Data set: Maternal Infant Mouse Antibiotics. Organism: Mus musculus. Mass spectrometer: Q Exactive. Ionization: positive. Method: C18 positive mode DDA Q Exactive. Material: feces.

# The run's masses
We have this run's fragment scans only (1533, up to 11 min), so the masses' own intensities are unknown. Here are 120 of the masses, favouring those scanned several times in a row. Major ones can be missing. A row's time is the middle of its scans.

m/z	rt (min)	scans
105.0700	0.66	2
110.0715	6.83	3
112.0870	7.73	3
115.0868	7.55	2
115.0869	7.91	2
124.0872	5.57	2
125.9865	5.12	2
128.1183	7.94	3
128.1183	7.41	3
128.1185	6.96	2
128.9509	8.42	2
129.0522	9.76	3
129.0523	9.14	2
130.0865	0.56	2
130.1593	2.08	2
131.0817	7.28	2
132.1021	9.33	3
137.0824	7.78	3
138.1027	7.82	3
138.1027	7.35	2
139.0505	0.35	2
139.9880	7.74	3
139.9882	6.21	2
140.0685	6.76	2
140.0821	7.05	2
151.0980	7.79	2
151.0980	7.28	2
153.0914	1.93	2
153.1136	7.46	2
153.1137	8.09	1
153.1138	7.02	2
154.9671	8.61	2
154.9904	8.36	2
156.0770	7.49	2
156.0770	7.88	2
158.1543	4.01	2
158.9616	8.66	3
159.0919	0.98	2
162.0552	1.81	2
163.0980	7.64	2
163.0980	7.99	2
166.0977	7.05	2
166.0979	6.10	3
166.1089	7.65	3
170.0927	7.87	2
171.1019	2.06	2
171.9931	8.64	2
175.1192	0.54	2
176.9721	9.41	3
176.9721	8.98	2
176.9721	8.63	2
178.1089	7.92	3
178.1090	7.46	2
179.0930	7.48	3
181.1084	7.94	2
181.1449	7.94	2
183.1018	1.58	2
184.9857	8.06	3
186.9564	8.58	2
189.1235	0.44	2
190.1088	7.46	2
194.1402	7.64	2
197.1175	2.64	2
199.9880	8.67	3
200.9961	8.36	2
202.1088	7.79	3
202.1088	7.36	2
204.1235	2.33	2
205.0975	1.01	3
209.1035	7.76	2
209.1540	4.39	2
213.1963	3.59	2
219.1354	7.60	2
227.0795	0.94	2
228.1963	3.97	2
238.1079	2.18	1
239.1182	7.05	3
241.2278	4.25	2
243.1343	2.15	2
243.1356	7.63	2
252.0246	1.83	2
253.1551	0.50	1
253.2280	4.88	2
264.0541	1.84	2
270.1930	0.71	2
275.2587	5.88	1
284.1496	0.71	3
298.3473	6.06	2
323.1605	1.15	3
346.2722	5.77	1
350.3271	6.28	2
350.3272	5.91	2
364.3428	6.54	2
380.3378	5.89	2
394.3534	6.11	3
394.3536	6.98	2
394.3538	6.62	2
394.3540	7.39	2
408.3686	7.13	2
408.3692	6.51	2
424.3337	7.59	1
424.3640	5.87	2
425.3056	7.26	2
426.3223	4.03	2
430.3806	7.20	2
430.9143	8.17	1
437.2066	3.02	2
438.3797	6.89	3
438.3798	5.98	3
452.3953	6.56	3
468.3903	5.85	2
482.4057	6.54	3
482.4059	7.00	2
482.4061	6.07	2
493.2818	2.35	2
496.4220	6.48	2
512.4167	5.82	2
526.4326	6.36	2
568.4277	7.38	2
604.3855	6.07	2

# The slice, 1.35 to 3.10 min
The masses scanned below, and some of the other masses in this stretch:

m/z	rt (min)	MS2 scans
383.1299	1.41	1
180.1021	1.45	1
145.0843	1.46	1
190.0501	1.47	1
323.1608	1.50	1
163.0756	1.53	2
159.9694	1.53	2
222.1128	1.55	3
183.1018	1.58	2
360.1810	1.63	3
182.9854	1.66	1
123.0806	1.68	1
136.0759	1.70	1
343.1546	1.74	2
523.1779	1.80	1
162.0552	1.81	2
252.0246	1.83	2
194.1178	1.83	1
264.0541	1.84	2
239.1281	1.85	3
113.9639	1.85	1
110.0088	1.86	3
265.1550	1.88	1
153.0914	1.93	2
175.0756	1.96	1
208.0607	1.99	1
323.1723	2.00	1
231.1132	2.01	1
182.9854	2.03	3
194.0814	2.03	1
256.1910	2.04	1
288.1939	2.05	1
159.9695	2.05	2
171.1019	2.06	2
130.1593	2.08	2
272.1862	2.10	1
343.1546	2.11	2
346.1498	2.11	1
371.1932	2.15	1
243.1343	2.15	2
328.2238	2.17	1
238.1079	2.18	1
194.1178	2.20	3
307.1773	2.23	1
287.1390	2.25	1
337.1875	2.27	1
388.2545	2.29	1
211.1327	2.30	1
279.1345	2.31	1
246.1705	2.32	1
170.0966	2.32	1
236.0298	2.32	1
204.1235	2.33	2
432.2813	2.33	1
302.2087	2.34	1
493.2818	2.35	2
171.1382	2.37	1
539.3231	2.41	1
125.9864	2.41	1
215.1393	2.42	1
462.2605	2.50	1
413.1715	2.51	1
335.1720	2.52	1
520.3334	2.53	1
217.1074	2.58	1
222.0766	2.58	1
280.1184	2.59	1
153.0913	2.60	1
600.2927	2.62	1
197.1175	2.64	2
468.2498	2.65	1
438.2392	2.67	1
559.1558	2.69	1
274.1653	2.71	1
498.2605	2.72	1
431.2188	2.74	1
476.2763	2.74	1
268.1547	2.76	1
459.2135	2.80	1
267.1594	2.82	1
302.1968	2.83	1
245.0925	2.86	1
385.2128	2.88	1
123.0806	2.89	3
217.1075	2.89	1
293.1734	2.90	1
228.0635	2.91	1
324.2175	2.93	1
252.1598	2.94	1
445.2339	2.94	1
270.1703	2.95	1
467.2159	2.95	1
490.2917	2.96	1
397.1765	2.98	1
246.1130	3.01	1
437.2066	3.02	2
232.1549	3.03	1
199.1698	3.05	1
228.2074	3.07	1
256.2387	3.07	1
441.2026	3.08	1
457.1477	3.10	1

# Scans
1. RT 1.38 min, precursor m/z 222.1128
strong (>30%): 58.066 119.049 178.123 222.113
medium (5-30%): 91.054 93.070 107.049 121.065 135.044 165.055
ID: The ion is C12H16NO3+. Estimated probability 1.00.

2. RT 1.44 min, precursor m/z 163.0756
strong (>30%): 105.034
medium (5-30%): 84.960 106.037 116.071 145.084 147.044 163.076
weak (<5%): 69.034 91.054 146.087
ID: The ion is C10H11O2+. Estimated probability 1.00.
Possible structures (probability): Benzoylacetone, CC(=O)CC(=O)c1ccccc1 as [M+H]+ 15%; Allyl benzoate, C=CCOC(=O)c1ccccc1 as [M+H]+ 13%; 3-hydroxypropyl benzoate, O=C(OCCCO)c1ccccc1 as [M+H-H2O]+ 5%; other 67%

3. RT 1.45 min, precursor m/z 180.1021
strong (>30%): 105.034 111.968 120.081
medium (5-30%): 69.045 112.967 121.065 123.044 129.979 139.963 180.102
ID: Peaks explained: 123.044 C7H7O2+, 121.065 C8H9O+, 120.081 C8H10N+, 105.034 C7H5O+. The ion is C10H14NO2+. Estimated probability 1.00.

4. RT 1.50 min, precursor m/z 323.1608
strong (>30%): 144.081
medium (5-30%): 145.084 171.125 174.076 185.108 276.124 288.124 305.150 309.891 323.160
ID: Likely formula C16H22N2O5 ([M+H]+, ion C16H23N2O5+). Estimated probability 0.95.
Possible structures for C16H22N2O5 [M+H]+ (probability): OCC1OC(O)C(NCCc2c[nH]c3ccccc23)C(O)C1O (in silico) 7%; NCCc1cn(C2OC(CO)C(O)C(O)C2O)c2ccccc12 6%; OCC1OC(NCCc2c[nH]c3ccccc23)C(O)C(O)C1O (in silico) 3%; other 84%

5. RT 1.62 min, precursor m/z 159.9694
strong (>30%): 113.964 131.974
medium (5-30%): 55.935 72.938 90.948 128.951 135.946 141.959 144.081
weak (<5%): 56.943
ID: Reads as inorganic or metal-containing ion. Estimated probability 0.80.

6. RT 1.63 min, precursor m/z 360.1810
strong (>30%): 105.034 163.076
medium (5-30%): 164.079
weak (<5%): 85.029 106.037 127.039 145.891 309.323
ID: [M+NH4]+ of C20H22O5; best candidate, uncertain: Di(propylene glycol) dibenzoate, CC(COCC(C)OC(=O)c1ccccc1)OC(=O)c1ccccc1. Estimated probability 0.63.
Possible structures for C20H22O5 [M+NH4]+ (probability): Di(propylene glycol) dibenzoate, CC(COCC(C)OC(=O)c1ccccc1)OC(=O)c1ccccc1 63%; 2-(2-benzoyloxypropoxy)propyl benzoate, CC(COC(=O)c1ccccc1)OCC(C)OC(=O)c1ccccc1 14%; 2-(1-benzoyloxypropan-2-yloxy)propyl benzoate, CC(COC(=O)c1ccccc1)OC(C)COC(=O)c1ccccc1 6%; 3-(3-benzoyloxypropoxy)propyl benzoate, O=C(OCCCOCCCOC(=O)c1ccccc1)c1ccccc1 4%; other 13%

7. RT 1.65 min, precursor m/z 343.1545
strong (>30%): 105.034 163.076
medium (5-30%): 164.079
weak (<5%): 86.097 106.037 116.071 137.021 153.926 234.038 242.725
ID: Assigned product ions: 163.076 C10H11O2+, 105.034 C7H5O+. [M+H]+ of C20H22O5; best candidate, uncertain: Di(propylene glycol) dibenzoate, CC(COCC(C)OC(=O)c1ccccc1)OC(=O)c1ccccc1. Estimated probability 0.61.
Possible structures for C20H22O5 [M+H]+ (probability): Di(propylene glycol) dibenzoate, CC(COCC(C)OC(=O)c1ccccc1)OC(=O)c1ccccc1 61%; 2-(2-benzoyloxypropoxy)propyl benzoate, CC(COC(=O)c1ccccc1)OCC(C)OC(=O)c1ccccc1 11%; 3-(3-benzoyloxypropoxy)propyl benzoate, O=C(OCCCOCCCOC(=O)c1ccccc1)c1ccccc1 10%; 2-(1-benzoyloxypropan-2-yloxy)propyl benzoate, CC(COC(=O)c1ccccc1)OC(C)COC(=O)c1ccccc1 9%; other 9%

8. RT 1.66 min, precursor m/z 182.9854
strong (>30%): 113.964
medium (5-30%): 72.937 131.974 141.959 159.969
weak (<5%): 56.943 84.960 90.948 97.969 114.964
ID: Reads as inorganic or metal-containing ion. Estimated probability 0.80.

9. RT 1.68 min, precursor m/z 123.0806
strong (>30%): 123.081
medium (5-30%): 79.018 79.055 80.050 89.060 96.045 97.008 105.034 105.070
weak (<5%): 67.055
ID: Losses from the precursor: H2O to 105.070. Likely formula C8H10O ([M+H]+, ion C8H11O+).

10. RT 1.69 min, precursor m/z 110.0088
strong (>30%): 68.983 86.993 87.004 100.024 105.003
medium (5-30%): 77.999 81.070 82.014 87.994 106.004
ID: Likely magnesium adduct ion: MgC3H4NO2+. Estimated probability 0.79.

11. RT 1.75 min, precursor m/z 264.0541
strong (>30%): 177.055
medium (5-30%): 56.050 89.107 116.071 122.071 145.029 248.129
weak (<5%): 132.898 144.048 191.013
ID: Small ions: 122.071 C6H8N3+, 116.071 C5H10NO2+, 56.050 C3H6N+. Formula: undetermined. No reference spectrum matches.

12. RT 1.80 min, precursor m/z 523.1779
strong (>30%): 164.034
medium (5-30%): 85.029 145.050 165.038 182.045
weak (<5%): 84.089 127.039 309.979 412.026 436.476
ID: Peaks explained: 182.045 C8H8NO4+, 164.034 C8H6NO3+. Likely DIBOA + O-Hex-Hex, O=C1C(OC2OC(CO)C(OC3OC(CO)C(O)C(O)C3O)C(O)C2O)Oc2ccccc2N1O or a close isomer (C20H27NO14, [M+NH4]+). Estimated probability 0.89. Likely class: Benzoxazines.
Possible structures for C20H27NO14 [M+NH4]+ (probability): DIBOA + O-Hex-Hex, O=C1C(OC2OC(CO)C(OC3OC(CO)C(O)C(O)C3O)C(O)C2O)Oc2ccccc2N1O 36%; O=C1C(OC2OC(COC3OC(CO)C(O)C(O)C3O)C(O)C(O)C2O)Oc2ccccc2N1O (in silico) 3%; other 61%

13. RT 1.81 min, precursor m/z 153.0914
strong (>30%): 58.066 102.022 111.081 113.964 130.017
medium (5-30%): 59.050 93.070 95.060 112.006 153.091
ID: Losses from the precursor: C2H2O to 111.081, C2H4O2 to 93.070. Likely formula C9H12O2 ([M+H]+, ion C9H13O2+). Some main peaks are unassigned, so the spectrum may be mixed.

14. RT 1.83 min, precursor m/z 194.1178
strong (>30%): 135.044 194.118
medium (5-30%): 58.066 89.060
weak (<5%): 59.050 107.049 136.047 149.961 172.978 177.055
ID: Losses from the precursor: C3H9N to 135.044. Best ion formula, uncertain: C11H16NO2+. Estimated probability 0.66.
Possible structures for C11H16NO2 [M]+ (probability): (3-carboxyphenyl)methyl-trimethylazanium, C[N+](C)(C)Cc1cccc(C(=O)O)c1 37%; (4-carboxyphenyl)methyl-trimethylazanium, C[N+](C)(C)Cc1ccc(C(=O)O)cc1 5%; other 58%

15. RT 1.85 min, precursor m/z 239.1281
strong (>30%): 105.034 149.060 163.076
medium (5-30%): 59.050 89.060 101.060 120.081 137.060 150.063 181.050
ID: Ranked ion formulas (unconfirmed): C13H19O4+, score 0.67. Top candidate: [M+H]+ of C13H18O4. Assuming C13H19O4+: peaks explained: 163.076 C10H11O2+, 149.060 C9H9O2+, 105.034 C7H5O+, 59.050 C3H7O+. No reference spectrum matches.

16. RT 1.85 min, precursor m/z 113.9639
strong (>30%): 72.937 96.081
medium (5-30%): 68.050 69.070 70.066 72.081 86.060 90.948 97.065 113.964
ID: Likely iron adduct ion: FeC2H4NO+. Estimated probability 0.97.

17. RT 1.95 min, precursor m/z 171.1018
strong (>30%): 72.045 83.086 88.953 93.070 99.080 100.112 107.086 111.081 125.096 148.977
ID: Losses from the precursor: CH2O2 to 125.096, C2H4O2 to 111.081, CH2O2 + H2O to 107.086. Peaks explained: 125.096 C8H13O+, 111.081 C7H11O+, 107.086 C8H11+, 99.080 C6H11O+, 93.070 C7H9+, 83.086 C6H11+. Likely formula C9H14O3 ([M+H]+, ion C9H15O3+). Estimated probability 0.90.

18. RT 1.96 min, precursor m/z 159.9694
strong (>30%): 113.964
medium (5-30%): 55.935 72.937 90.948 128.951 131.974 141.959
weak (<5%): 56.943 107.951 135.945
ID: Reads as inorganic or metal-containing ion. Estimated probability 0.80.

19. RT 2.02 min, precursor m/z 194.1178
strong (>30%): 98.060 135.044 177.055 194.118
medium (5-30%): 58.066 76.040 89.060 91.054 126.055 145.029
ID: Losses from the precursor: C3H9N to 135.044, C5H8 to 126.055. Likely formula C11H15NO2 ([M+H]+, ion C11H16NO2+). Estimated probability 0.81.

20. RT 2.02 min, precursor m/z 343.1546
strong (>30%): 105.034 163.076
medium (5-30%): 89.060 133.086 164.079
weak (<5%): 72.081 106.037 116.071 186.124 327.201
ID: Assigned product ions: 163.076 C10H11O2+, 105.034 C7H5O+. [M+H]+ of C20H22O5; best candidate, uncertain: Di(propylene glycol) dibenzoate, CC(COCC(C)OC(=O)c1ccccc1)OC(=O)c1ccccc1. Estimated probability 0.60.
Possible structures for C20H22O5 [M+H]+ (probability): Di(propylene glycol) dibenzoate, CC(COCC(C)OC(=O)c1ccccc1)OC(=O)c1ccccc1 60%; 2-(2-benzoyloxypropoxy)propyl benzoate, CC(COC(=O)c1ccccc1)OCC(C)OC(=O)c1ccccc1 11%; 3-(3-benzoyloxypropoxy)propyl benzoate, O=C(OCCCOCCCOC(=O)c1ccccc1)c1ccccc1 10%; 2-(1-benzoyloxypropan-2-yloxy)propyl benzoate, CC(COC(=O)c1ccccc1)OC(C)COC(=O)c1ccccc1 9%; other 10%

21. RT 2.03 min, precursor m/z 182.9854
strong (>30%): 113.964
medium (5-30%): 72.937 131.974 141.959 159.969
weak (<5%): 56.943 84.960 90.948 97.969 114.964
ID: Reads as inorganic or metal-containing ion. Estimated probability 0.80.

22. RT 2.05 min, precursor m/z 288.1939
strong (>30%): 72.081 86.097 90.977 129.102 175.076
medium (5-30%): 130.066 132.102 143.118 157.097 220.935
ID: Small ions: 157.097 C7H13N2O2+, 132.102 C6H14NO2+, 129.102 C6H13N2O+, 86.097 C5H12N+, 72.081 C4H10N+. Possible markers: 86.097 (leucine or isoleucine immonium). Formula: undetermined. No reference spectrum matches.

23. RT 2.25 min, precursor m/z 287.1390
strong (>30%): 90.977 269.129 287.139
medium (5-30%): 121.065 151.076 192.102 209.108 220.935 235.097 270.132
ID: Losses from the precursor: H2O to 269.129. Fragments: 269.129 C16H17N2O2+, 192.102 C11H14NO2+, 151.076 C9H11O2+. Likely formula C16H18N2O3 ([M+H]+, ion C16H19N2O3+). Estimated probability 0.70.

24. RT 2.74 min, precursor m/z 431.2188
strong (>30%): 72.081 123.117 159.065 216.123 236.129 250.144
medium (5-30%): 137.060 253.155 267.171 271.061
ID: Likely formula C23H30N2O6 ([M+H]+, ion C23H31N2O6+). Estimated probability 0.92.
Possible structures for C23H30N2O6 [M+H]+ (probability): COc1cc(CCC(=O)NCCCCNC(=O)CCc2ccc(O)c(O)c2)ccc1O (in silico) 18%; other 82%

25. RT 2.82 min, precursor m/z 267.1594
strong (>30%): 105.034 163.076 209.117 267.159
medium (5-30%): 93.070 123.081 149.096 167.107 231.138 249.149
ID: The ion is C15H23O4+. Estimated probability 1.00.

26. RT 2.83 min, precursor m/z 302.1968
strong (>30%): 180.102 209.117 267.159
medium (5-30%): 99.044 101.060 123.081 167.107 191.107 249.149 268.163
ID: Likely formula C15H24O5 ([M+NH4]+, ion C15H28NO5+). Estimated probability 0.93.

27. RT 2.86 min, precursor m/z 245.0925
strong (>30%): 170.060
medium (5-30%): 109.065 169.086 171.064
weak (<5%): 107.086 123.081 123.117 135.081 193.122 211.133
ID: Fragment formulas: 170.060 C11H8NO+, 109.065 C7H9O+. Likely formula C13H12N2O3 ([M+H]+, ion C13H13N2O3+). Estimated probability 0.97. Likely class: Carboxylic acids and derivatives.
Possible structures for C13H12N2O3 [M+H]+ (probability): Indolyl-3-acryloylglycine, O=C(O)CNC(=O)C=Cc1c[nH]c2ccccc12 18%; 2-[3-(1H-indol-2-yl)prop-2-enoylamino]acetic acid, O=C(O)CNC(=O)C=Cc1cc2ccccc2[nH]1 17%; other 65%

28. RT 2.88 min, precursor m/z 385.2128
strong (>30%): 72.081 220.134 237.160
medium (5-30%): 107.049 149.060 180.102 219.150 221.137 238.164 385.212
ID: Fragments: 237.160 C13H21N2O2+, 220.134 C13H18NO2+, 107.049 C7H7O+, 72.081 C4H10N+. The ion is C22H29N2O4+. Estimated probability 0.98.

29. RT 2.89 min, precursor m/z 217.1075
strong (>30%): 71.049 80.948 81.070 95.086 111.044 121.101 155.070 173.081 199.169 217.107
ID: Losses from the precursor: C6H10O4 to 71.049. Small ions: 173.081 C8H13O4+, 155.070 C8H11O3+, 111.044 C6H7O2+, 95.086 C7H11+, 71.049 C4H7O+. Formula: undetermined. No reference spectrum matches.

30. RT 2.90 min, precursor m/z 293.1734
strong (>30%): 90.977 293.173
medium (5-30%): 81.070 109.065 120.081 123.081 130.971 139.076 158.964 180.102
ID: Small ions: 139.076 C8H11O2+, 123.081 C8H11O+, 120.081 C8H10N+, 109.065 C7H9O+, 81.070 C6H9+. Possible markers: 120.081 (phenylalanine immonium). Formula: undetermined. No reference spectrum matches.

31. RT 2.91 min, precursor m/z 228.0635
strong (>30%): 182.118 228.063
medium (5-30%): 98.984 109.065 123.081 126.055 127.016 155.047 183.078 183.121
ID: The ion is C11H11NNaO3+. This ion alone may not settle the call.

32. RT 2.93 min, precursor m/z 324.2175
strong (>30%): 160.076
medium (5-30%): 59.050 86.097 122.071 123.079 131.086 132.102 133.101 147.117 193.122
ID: Peaks explained: 160.076 C10H10NO+, 132.102 C6H14NO2+, 86.097 C5H12N+. Likely JA-L-Ile, CCC=CCC1C(=O)CCC1CC(=O)NC(C(=O)O)C(C)CC or a close isomer (C18H29NO4, [M+H]+). Estimated probability 0.82.
Possible structures for C18H29NO4 [M+H]+ (probability): JA-L-Ile, CCC=CCC1C(=O)CCC1CC(=O)NC(C(=O)O)C(C)CC 42%; CCC=CCC1C(=O)CCC1CC(=O)NC(CC(C)C)C(=O)O 19%; other 39%

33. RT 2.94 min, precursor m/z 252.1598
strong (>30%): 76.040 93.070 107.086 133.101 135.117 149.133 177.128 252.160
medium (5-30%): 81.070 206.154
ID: Peaks explained: 149.133 C11H17+, 135.117 C10H15+. The ion is C14H22NO3+. Estimated probability 0.99.

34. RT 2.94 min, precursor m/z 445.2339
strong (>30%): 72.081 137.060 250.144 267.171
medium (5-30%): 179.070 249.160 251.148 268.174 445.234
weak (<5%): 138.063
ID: Fragments: 267.171 C14H23N2O3+, 250.144 C14H20NO3+, 249.160 C14H21N2O2+, 179.070 C10H11O3+, 137.060 C8H9O2+, 72.081 C4H10N+. [M+H]+ of C24H32N2O6; best candidate, uncertain: JBIR-94, COc1cc(CCC(=O)NCCCCNC(=O)CCc2ccc(O)c(OC)c2)ccc1O. Estimated probability 0.70.
Possible structures for C24H32N2O6 [M+H]+ (probability): JBIR-94, COc1cc(CCC(=O)NCCCCNC(=O)CCc2ccc(O)c(OC)c2)ccc1O 70%; other 30%

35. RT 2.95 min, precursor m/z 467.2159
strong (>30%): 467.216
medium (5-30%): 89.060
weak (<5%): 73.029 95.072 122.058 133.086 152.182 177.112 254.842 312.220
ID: Elutes with scan 34, and the two masses fit one molecule, C24H32N2O6, as [M+H]+ there and [M+Na]+ here. The ion is then C24H32N2NaO6+.

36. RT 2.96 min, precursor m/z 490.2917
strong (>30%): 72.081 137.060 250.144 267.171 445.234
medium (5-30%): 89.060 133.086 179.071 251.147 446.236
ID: Losses from the precursor: C2H7N to 445.234. Best ion formula, uncertain: C26H40N3O6+. Estimated probability 0.55.

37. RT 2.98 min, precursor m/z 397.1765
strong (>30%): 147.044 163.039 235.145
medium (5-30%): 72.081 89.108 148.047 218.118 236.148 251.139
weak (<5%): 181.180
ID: Likely O=C(C=Cc1ccc(O)cc1)NCCCCNC(=O)C=Cc1ccc(O)c(O)c1 (C22H24N2O5, [M+H]+). Estimated probability 0.75. Likely class: Cinnamic acids and derivatives.
Possible structures for C22H24N2O5 [M+H]+ (probability): O=C(C=Cc1ccc(O)cc1)NCCCCNC(=O)C=Cc1ccc(O)c(O)c1 75%; other 25%

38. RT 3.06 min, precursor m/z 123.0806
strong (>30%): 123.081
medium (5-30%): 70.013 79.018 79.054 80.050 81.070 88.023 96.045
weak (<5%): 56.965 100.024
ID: Losses from the precursor: C2H2O to 81.070. Likely formula C8H10O ([M+H]+, ion C8H11O+).

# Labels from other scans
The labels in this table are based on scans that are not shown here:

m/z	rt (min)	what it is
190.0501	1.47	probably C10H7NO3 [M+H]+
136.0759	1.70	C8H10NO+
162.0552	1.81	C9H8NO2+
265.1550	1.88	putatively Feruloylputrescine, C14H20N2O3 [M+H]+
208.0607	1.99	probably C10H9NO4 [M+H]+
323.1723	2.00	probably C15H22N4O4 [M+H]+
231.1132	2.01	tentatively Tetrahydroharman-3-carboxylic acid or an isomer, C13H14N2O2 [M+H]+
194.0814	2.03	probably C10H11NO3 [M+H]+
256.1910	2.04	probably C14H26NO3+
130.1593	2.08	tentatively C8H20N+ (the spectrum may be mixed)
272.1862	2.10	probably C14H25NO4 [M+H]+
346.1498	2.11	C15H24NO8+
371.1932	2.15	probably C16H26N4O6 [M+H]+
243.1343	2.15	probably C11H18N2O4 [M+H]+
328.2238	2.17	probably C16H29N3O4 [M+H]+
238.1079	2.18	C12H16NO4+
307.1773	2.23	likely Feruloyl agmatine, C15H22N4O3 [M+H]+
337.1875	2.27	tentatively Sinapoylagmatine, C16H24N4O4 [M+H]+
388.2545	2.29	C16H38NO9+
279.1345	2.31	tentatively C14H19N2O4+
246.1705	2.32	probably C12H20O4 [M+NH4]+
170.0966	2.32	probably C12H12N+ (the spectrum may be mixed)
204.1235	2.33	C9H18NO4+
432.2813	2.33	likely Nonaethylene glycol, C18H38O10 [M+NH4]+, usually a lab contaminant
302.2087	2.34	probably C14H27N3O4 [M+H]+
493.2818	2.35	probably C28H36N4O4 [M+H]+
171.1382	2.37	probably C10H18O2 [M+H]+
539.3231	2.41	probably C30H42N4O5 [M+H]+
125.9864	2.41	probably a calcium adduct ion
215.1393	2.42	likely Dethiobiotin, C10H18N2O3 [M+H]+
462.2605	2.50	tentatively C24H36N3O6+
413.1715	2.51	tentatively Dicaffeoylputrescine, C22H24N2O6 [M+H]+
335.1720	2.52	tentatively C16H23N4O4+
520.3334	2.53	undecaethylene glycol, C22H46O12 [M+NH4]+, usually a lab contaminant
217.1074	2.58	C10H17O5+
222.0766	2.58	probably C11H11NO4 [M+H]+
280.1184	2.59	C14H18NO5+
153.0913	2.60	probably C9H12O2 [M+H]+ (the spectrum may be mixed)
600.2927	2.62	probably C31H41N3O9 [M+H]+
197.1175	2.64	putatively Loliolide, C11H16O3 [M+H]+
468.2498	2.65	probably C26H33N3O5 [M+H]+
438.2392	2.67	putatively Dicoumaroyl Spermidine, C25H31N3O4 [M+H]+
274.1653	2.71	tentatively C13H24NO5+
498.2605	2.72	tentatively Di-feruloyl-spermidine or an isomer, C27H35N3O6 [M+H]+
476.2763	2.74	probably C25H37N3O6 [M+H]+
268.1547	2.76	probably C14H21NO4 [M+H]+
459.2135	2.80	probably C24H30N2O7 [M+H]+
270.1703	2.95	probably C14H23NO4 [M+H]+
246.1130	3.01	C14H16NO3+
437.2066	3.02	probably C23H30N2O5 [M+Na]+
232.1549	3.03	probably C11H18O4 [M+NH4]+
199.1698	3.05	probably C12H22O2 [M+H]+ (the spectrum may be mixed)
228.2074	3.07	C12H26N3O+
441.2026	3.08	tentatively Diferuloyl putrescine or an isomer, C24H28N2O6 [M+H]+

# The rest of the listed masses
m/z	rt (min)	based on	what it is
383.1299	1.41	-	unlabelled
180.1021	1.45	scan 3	C10H14NO2+
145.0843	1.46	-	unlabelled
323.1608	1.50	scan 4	probably C16H22N2O5 [M+H]+
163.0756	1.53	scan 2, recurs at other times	C10H11O2+ (perhaps background, or a peak's tail)
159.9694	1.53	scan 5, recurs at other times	probably an inorganic or metal-containing ion (perhaps background, or a peak's tail)
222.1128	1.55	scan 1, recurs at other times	C12H16NO3+ (perhaps background, or a peak's tail)
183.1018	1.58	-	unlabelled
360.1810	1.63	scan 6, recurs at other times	tentatively Di(propylene glycol) dibenzoate, C20H22O5 [M+NH4]+, usually a lab contaminant (perhaps background, or a peak's tail)
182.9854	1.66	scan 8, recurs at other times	probably an inorganic or metal-containing ion (perhaps background, or a peak's tail)
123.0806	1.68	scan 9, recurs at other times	probably C8H10O [M+H]+ (perhaps background, or a peak's tail)
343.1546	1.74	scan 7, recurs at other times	tentatively Di(propylene glycol) dibenzoate, C20H22O5 [M+H]+, usually a lab contaminant (perhaps background, or a peak's tail)
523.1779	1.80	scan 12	likely DIBOA + O-Hex-Hex or an isomer, C20H27NO14 [M+NH4]+
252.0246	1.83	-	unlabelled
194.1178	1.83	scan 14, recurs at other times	tentatively C11H16NO2+ (perhaps background, or a peak's tail)
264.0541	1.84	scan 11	unlabelled
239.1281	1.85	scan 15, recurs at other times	unlabelled (perhaps background, or a peak's tail)
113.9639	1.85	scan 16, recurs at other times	probably an iron adduct ion (perhaps background, or a peak's tail)
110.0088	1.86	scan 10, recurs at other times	probably a magnesium adduct ion (perhaps background, or a peak's tail)
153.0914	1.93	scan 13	probably C9H12O2 [M+H]+ (the spectrum may be mixed)
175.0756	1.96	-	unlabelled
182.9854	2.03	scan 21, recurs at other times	probably an inorganic or metal-containing ion (perhaps background, or a peak's tail)
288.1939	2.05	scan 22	unlabelled
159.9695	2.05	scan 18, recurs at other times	probably an inorganic or metal-containing ion (perhaps background, or a peak's tail)
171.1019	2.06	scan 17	probably C9H14O3 [M+H]+
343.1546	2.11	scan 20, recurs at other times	tentatively Di(propylene glycol) dibenzoate, C20H22O5 [M+H]+, usually a lab contaminant (perhaps background, or a peak's tail)
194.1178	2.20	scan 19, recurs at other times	probably C11H15NO2 [M+H]+ (perhaps background, or a peak's tail)
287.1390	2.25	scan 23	probably C16H18N2O3 [M+H]+
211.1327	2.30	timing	probably [M+H-H2O]+ of the molecule that gives 246.1705 (C12H20O4)
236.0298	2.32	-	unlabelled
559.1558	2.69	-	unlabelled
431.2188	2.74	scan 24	probably C23H30N2O6 [M+H]+
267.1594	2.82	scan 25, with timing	probably [M+H-H2O]+ of the molecule that gives 302.1968 (C15H24O5)
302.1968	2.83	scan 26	probably C15H24O5 [M+NH4]+
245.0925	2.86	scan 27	probably C13H12N2O3 [M+H]+
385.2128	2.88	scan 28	C22H29N2O4+
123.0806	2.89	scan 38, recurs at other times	probably C8H10O [M+H]+ (perhaps background, or a peak's tail)
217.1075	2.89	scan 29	unlabelled
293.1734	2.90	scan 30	unlabelled
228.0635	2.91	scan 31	probably C11H11NNaO3+
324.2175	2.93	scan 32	likely JA-L-Ile or an isomer, C18H29NO4 [M+H]+
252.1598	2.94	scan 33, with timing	probably [M+H-H2O]+ of the molecule that gives 270.1703 (C14H23NO4)
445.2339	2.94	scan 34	tentatively JBIR-94, C24H32N2O6 [M+H]+
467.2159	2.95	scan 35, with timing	probably [M+Na]+ of the molecule that gives 445.2339 (tentatively JBIR-94)
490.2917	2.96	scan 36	tentatively C26H40N3O6+
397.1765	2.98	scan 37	likely O=C(C=Cc1ccc(O)cc1)NCCCCNC(=O)C=Cc1ccc(O)c(O)c1, C22H24N2O5 [M+H]+
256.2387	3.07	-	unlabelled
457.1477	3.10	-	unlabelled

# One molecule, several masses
- At 2.32 min, 2 masses probably come from one molecule, C12H20O4: 246.1705 [M+NH4]+ and 211.1327 [M+H-H2O]+.
- At 2.83 min, 2 masses probably come from one molecule, C15H24O5: 302.1968 [M+NH4]+ and 267.1594 [M+H-H2O]+.
- At 2.94 min, 2 masses probably come from one molecule, tentatively JBIR-94 (C24H32N2O6): 445.2339 [M+H]+ and 467.2159 [M+Na]+.
- At 2.95 min, 2 masses probably come from one molecule, C14H23NO4: 270.1703 [M+H]+ and 252.1598 [M+H-H2O]+.